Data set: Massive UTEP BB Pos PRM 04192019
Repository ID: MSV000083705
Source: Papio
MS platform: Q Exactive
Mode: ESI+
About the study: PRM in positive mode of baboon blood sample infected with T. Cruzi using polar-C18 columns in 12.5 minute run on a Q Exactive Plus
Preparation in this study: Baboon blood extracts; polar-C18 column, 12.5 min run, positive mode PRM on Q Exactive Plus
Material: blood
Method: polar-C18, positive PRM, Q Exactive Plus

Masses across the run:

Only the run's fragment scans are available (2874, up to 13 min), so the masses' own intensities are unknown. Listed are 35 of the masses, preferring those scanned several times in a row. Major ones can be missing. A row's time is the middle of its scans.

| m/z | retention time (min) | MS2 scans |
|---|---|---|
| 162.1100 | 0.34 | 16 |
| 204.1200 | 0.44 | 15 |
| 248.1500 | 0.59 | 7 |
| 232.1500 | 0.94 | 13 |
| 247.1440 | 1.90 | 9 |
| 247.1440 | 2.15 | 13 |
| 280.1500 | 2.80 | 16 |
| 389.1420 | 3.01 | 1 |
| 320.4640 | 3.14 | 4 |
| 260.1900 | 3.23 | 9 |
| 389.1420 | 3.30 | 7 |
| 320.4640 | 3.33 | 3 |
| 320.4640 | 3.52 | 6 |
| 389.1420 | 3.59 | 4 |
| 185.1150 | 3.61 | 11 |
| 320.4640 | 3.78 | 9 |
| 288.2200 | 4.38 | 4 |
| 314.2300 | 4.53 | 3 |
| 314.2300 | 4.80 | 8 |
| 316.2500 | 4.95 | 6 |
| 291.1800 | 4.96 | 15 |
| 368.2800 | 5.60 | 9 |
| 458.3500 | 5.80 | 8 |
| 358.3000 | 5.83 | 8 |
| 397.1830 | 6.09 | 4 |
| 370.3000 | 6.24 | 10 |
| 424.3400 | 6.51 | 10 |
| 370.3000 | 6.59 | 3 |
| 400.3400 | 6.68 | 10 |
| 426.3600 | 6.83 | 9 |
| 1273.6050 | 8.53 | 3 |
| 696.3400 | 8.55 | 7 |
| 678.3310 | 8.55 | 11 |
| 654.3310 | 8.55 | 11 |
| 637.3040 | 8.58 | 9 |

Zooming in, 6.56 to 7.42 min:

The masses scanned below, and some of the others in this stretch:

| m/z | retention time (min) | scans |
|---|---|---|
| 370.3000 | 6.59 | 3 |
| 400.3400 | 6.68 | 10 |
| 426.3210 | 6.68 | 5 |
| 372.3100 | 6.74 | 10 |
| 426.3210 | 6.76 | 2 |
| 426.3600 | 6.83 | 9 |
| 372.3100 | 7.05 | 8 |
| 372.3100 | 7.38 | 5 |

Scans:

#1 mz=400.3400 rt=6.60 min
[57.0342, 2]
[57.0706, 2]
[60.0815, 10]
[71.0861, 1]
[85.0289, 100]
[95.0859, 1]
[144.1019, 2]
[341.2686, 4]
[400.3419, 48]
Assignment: The ion is C23H46NO4+.
Peak assignments: 400.3419: precursor; 85.0289: C4H5O2+; 60.0815: C3H10N+

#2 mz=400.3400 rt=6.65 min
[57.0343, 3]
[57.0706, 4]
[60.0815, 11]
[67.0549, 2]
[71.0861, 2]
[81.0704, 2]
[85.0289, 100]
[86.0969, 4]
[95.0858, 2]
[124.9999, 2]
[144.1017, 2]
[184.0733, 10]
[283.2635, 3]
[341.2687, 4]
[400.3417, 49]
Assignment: The ion is C23H46NO4+.
Peak assignments: 400.3417: precursor; 341.2687: C20H37O4+ (C3H9N lost); 85.0289: C4H5O2+; 60.0815: C3H10N+

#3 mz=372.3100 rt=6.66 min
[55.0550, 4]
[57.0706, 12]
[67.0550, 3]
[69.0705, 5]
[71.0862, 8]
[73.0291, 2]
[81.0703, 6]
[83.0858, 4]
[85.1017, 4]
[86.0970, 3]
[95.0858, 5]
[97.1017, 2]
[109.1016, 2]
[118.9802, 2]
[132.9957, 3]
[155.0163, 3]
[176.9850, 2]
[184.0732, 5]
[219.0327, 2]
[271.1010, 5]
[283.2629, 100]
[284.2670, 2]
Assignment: The ion is C21H42NO4+.
Peak assignments: 283.2629: C18H35O2+ (C3H7NO2 lost); 95.0858: C7H11+; 81.0703: C6H9+; 71.0862: C5H11+; 69.0705: C5H9+; 57.0706: C4H9+

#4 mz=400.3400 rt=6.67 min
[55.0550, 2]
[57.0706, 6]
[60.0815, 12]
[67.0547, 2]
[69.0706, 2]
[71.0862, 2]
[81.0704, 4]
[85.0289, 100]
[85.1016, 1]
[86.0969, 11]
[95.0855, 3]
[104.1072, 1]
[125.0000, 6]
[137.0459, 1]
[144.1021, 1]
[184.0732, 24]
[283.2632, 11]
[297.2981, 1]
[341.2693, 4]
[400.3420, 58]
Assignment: Lipid: CAR 16:0 (C23H45NO4, [M+H]+). Branching and the place of the chain on the backbone are not determined.
Peak assignments: 400.3420: precursor; 341.2693: C20H37O4+ (C3H9N lost); 283.2632: C18H35O2+ (C5H11NO2 lost); 86.0969: C5H12N+; 85.0289: C4H5O2+; 60.0815: C3H10N+; 57.0706: C4H9+

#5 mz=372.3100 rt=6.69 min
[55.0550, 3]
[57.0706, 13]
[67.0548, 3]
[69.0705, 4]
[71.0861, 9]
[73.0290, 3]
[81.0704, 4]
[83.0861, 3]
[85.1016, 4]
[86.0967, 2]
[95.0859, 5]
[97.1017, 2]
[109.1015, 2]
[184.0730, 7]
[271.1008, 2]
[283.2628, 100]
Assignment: The ion is C21H42NO4+.
Peak assignments: 283.2628: C18H35O2+ (C3H7NO2 lost); 95.0859: C7H11+; 71.0861: C5H11+; 57.0706: C4H9+

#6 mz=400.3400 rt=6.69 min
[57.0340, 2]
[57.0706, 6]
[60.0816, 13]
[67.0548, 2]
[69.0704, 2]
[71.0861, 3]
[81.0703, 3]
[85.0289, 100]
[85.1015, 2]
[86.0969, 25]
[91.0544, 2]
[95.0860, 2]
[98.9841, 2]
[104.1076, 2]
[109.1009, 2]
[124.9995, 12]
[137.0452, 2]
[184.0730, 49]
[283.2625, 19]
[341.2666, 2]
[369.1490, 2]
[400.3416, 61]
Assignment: acylcarnitine; CAR 16:0; C23H45NO4; [M+H]+.
Peak assignments: 400.3416: precursor; 283.2625: C18H35O2+ (C5H11NO2 lost); 86.0969: C5H12N+; 85.0289: C4H5O2+; 60.0816: C3H10N+; 57.0706: C4H9+

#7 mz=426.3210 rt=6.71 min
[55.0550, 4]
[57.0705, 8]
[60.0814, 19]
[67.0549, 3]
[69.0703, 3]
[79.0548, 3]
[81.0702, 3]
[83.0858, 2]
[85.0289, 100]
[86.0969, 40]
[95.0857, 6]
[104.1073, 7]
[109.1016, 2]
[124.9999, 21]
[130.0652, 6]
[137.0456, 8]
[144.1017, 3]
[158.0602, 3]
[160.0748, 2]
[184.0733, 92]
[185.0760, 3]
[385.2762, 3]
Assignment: Level 3: CAR 17:2;O | C24H43NO5 | [M+H]+. Only the carbons, unsaturation and extra oxygens of the chain are known.
Peak assignments: 137.0456: C4H9O5+; 130.0652: C9H8N+; 104.1073: C5H14NO+; 95.0857: C7H11+; 86.0969: C5H12N+; 85.0289: C4H5O2+; 60.0814: C3H10N+; 57.0705: C4H9+

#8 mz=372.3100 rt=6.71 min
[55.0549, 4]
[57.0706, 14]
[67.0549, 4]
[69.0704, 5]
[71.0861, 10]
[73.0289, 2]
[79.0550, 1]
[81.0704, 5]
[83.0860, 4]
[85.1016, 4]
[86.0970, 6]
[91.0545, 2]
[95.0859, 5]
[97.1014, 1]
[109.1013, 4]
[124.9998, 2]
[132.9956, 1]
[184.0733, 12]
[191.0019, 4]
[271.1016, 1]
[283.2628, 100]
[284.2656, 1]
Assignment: The ion is C21H42NO4+.
Peak assignments: 283.2628: C18H35O2+ (C3H7NO2 lost); 95.0859: C7H11+; 86.0970: C5H12N+; 85.1016: C6H13+; 81.0704: C6H9+; 71.0861: C5H11+; 69.0704: C5H9+; 67.0549: C5H7+; 57.0706: C4H9+

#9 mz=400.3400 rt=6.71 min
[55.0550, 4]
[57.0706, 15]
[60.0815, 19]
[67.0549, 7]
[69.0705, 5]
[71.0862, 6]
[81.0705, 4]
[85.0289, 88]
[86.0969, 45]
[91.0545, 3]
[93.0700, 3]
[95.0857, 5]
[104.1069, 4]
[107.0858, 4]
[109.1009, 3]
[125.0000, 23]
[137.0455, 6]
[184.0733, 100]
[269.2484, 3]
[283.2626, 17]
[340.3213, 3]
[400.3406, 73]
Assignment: Level 3: CAR 16:0 | C23H45NO4 | [M+H]+.
Peak assignments: 400.3406: precursor; 283.2626: C18H35O2+ (C5H11NO2 lost); 107.0858: C8H11+; 104.1069: C5H14NO+; 95.0857: C7H11+; 86.0969: C5H12N+; 85.0289: C4H5O2+; 71.0862: C5H11+; 69.0705: C5H9+; 67.0549: C5H7+; 60.0815: C3H10N+; 57.0706: C4H9+

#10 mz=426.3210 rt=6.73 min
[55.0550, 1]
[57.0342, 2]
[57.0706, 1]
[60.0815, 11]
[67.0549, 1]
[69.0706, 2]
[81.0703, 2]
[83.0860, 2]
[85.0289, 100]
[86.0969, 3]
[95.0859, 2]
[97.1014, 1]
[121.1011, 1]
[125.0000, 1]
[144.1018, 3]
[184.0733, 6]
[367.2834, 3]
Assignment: CAR 17:2;O, C24H43NO5, [M+H]+; acylcarnitine by its class-specific fragments. The places of the oxygens and of any double bond are not determined.
Peak assignments: 85.0289: C4H5O2+; 60.0815: C3H10N+

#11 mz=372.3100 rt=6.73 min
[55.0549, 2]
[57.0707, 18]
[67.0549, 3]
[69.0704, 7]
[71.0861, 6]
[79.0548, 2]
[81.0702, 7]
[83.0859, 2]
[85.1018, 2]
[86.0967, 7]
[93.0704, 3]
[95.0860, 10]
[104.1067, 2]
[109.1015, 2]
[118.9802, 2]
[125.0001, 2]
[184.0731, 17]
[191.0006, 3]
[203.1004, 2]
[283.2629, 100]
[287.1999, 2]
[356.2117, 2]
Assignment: The ion is C21H42NO4+.
Peak assignments: 283.2629: C18H35O2+ (C3H7NO2 lost); 95.0860: C7H11+; 86.0967: C5H12N+; 81.0702: C6H9+; 71.0861: C5H11+; 69.0704: C5H9+; 57.0707: C4H9+

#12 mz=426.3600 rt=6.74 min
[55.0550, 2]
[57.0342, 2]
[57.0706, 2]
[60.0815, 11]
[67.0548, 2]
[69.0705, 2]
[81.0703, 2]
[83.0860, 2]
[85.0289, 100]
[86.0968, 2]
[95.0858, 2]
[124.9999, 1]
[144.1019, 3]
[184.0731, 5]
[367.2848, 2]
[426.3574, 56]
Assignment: The ion is C25H48NO4+.
Peak assignments: 426.3574: precursor; 85.0289: C4H5O2+; 60.0815: C3H10N+

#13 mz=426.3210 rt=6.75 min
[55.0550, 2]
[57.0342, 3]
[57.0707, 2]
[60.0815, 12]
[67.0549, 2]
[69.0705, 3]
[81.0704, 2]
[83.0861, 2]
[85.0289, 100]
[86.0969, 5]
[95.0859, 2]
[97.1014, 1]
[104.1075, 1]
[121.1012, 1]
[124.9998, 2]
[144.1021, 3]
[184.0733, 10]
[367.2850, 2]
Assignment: [M+H]+ of CAR 17:2;O, C24H43NO5 (rule-based lipid annotation). The places of the oxygens and of any double bond are not determined.
Peak assignments: 86.0969: C5H12N+; 85.0289: C4H5O2+; 60.0815: C3H10N+

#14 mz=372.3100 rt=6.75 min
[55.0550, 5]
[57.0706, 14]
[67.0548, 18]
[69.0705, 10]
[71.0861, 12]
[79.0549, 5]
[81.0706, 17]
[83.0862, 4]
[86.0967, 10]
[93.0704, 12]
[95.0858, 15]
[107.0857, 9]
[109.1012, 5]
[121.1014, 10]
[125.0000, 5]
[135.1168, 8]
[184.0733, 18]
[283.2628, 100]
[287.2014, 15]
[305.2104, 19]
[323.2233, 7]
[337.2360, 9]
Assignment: The ion is C21H42NO4+.
Peak assignments: 283.2628: C18H35O2+ (C3H7NO2 lost); 135.1168: C10H15+; 121.1014: C9H13+; 109.1012: C8H13+; 107.0857: C8H11+; 95.0858: C7H11+; 93.0704: C7H9+; 86.0967: C5H12N+; 83.0862: C6H11+; 81.0706: C6H9+; 79.0549: C6H7+; 71.0861: C5H11+; 69.0705: C5H9+; 67.0548: C5H7+; 57.0706: C4H9+; 55.0550: C4H7+

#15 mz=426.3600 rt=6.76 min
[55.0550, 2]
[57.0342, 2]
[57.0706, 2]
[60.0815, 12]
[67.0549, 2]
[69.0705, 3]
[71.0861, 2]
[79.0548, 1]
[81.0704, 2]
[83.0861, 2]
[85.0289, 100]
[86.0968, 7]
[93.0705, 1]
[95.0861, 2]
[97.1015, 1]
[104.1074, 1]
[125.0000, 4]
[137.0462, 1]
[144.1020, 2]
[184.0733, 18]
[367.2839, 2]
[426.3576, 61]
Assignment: The ion is C25H48NO4+.
Peak assignments: 426.3576: precursor; 86.0968: C5H12N+; 85.0289: C4H5O2+; 60.0815: C3H10N+

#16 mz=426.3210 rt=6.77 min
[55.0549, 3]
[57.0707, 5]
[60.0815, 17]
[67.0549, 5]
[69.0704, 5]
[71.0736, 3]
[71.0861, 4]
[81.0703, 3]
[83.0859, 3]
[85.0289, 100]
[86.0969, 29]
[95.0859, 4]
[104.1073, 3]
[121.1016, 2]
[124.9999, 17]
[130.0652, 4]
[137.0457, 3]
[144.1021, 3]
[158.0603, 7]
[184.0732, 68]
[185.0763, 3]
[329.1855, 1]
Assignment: Level 3: CAR 17:2;O | C24H43NO5 | [M+H]+.
Peak assignments: 158.0603: C10H8NO+; 130.0652: C9H8N+; 95.0859: C7H11+; 86.0969: C5H12N+; 85.0289: C4H5O2+; 69.0704: C5H9+; 67.0549: C5H7+; 60.0815: C3H10N+; 57.0707: C4H9+

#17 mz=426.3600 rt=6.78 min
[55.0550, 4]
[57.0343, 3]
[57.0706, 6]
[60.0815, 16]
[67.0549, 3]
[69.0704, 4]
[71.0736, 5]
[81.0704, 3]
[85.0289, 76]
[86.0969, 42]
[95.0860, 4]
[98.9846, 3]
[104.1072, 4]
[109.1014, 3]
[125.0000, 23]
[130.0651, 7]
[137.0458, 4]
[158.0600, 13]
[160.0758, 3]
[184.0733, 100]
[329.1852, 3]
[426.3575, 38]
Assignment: Fragments are those of a acylcarnitine. Mass fits CAR 18:1, C25H47NO4, as [M+H]+. The chain is known only by its carbons and double bonds.
Peak assignments: 426.3575: precursor; 130.0651: C9H8N+; 104.1072: C5H14NO+; 95.0860: C7H11+; 86.0969: C5H12N+; 85.0289: C4H5O2+; 69.0704: C5H9+; 60.0815: C3H10N+; 57.0706: C4H9+

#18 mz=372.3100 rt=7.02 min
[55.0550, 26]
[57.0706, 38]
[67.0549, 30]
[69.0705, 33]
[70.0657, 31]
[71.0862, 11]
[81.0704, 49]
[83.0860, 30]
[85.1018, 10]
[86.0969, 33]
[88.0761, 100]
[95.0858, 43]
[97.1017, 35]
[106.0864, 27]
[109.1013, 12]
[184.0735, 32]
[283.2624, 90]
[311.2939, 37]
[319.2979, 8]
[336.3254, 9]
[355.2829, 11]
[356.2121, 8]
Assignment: Formula only (level 4): ion C21H42NO4+; adduct uncertain.
Peak assignments: 355.2829: C21H39O4+ (NH3 lost); 311.2939: C20H39O2+ (CH3NO2 lost); 283.2624: C18H35O2+ (C3H7NO2 lost); 109.1013: C8H13+; 97.1017: C7H13+; 95.0858: C7H11+; 85.1018: C6H13+; 83.0860: C6H11+; 81.0704: C6H9+; 71.0862: C5H11+; 69.0705: C5H9+; 67.0549: C5H7+; 57.0706: C4H9+; 55.0550: C4H7+

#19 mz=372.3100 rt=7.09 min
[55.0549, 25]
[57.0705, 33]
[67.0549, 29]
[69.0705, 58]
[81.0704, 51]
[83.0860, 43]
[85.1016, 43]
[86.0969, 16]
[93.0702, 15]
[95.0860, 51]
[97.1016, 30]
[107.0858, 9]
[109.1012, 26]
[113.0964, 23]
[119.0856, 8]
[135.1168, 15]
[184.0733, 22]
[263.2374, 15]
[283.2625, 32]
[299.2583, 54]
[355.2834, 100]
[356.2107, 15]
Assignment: The ion is C21H42NO4+.
Peak assignments: 355.2834: C21H39O4+ (NH3 lost); 299.2583: C18H35O3+ (C3H7NO lost); 283.2625: C18H35O2+ (C3H7NO2 lost); 263.2374: C18H31O+; 135.1168: C10H15+; 119.0856: C9H11+; 113.0964: C7H13O+; 109.1012: C8H13+; 107.0858: C8H11+; 97.1016: C7H13+; 95.0860: C7H11+; 93.0702: C7H9+; 85.1016: C6H13+; 83.0860: C6H11+; 81.0704: C6H9+; 69.0705: C5H9+; 67.0549: C5H7+; 57.0705: C4H9+; 55.0549: C4H7+

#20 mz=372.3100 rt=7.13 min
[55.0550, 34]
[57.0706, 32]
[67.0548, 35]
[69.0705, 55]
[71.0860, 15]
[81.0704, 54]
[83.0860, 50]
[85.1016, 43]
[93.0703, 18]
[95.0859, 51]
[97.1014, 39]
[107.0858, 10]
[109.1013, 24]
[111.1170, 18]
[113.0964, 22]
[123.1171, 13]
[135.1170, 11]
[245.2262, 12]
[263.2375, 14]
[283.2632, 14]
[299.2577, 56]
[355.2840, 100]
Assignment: The ion is C21H42NO4+.
Peak assignments: 355.2840: C21H39O4+ (NH3 lost); 299.2577: C18H35O3+ (C3H7NO lost); 283.2632: C18H35O2+ (C3H7NO2 lost); 263.2375: C18H31O+; 245.2262: C18H29+; 135.1170: C10H15+; 123.1171: C9H15+; 113.0964: C7H13O+; 111.1170: C8H15+; 109.1013: C8H13+; 107.0858: C8H11+; 97.1014: C7H13+; 95.0859: C7H11+; 93.0703: C7H9+; 85.1016: C6H13+; 83.0860: C6H11+; 81.0704: C6H9+; 71.0860: C5H11+; 69.0705: C5H9+; 67.0548: C5H7+; 57.0706: C4H9+; 55.0550: C4H7+

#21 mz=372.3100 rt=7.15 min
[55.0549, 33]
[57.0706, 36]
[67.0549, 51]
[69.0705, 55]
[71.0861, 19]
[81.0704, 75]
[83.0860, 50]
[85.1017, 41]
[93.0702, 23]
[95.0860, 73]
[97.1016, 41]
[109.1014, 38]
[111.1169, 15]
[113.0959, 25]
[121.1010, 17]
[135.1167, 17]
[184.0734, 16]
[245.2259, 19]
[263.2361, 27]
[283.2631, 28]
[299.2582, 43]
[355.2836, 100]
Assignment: The ion is C21H42NO4+.
Peak assignments: 355.2836: C21H39O4+ (NH3 lost); 299.2582: C18H35O3+ (C3H7NO lost); 283.2631: C18H35O2+ (C3H7NO2 lost); 263.2361: C18H31O+; 245.2259: C18H29+; 135.1167: C10H15+; 121.1010: C9H13+; 113.0959: C7H13O+; 111.1169: C8H15+; 109.1014: C8H13+; 97.1016: C7H13+; 95.0860: C7H11+; 93.0702: C7H9+; 85.1017: C6H13+; 83.0860: C6H11+; 81.0704: C6H9+; 71.0861: C5H11+; 69.0705: C5H9+; 67.0549: C5H7+; 57.0706: C4H9+; 55.0549: C4H7+

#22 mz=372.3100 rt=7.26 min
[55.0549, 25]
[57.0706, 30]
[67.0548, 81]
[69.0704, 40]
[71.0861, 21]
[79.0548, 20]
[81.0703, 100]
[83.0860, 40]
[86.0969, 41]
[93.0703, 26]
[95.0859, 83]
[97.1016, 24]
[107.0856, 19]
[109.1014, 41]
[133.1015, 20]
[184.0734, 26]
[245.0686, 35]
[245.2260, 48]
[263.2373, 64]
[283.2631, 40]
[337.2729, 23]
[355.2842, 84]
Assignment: The ion is C21H42NO4+.
Peak assignments: 355.2842: C21H39O4+ (NH3 lost); 337.2729: C21H37O3+ (H2O + NH3 lost); 283.2631: C18H35O2+ (C3H7NO2 lost); 263.2373: C18H31O+; 245.2260: C18H29+; 133.1015: C10H13+; 109.1014: C8H13+; 107.0856: C8H11+; 97.1016: C7H13+; 95.0859: C7H11+; 93.0703: C7H9+; 83.0860: C6H11+; 81.0703: C6H9+; 79.0548: C6H7+; 71.0861: C5H11+; 69.0704: C5H9+; 67.0548: C5H7+; 57.0706: C4H9+; 55.0549: C4H7+

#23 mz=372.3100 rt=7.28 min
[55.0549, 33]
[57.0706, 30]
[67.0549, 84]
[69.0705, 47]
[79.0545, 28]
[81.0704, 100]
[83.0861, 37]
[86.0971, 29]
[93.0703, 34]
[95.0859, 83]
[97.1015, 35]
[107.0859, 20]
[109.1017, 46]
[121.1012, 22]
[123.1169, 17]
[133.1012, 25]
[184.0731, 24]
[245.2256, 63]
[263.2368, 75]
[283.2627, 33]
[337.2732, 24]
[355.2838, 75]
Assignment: The ion is C21H42NO4+.
Peak assignments: 355.2838: C21H39O4+ (NH3 lost); 337.2732: C21H37O3+ (H2O + NH3 lost); 283.2627: C18H35O2+ (C3H7NO2 lost); 263.2368: C18H31O+; 245.2256: C18H29+; 133.1012: C10H13+; 123.1169: C9H15+; 121.1012: C9H13+; 109.1017: C8H13+; 107.0859: C8H11+; 97.1015: C7H13+; 95.0859: C7H11+; 93.0703: C7H9+; 83.0861: C6H11+; 81.0704: C6H9+; 79.0545: C6H7+; 69.0705: C5H9+; 67.0549: C5H7+; 57.0706: C4H9+; 55.0549: C4H7+

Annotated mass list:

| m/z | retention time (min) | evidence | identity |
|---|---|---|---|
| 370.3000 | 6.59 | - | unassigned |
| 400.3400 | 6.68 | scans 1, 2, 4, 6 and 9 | CAR 16:0, C23H45NO4 [M+H]+ |
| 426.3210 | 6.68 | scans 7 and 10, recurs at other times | CAR 17:2;O, C24H43NO5 [M+H]+ (perhaps background, or a peak's tail) |
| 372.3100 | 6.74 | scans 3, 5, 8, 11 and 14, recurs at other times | C21H42NO4+ (perhaps background, or a peak's tail) |
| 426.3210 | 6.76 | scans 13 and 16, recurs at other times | CAR 17:2;O, C24H43NO5 [M+H]+ (perhaps background, or a peak's tail) |
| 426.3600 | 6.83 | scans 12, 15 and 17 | CAR 18:1, C25H47NO4 [M+H]+ |
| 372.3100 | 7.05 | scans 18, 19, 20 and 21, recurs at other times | C21H42NO4+ (perhaps background, or a peak's tail) |
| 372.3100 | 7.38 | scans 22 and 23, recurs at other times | C21H42NO4+ (perhaps background, or a peak's tail) |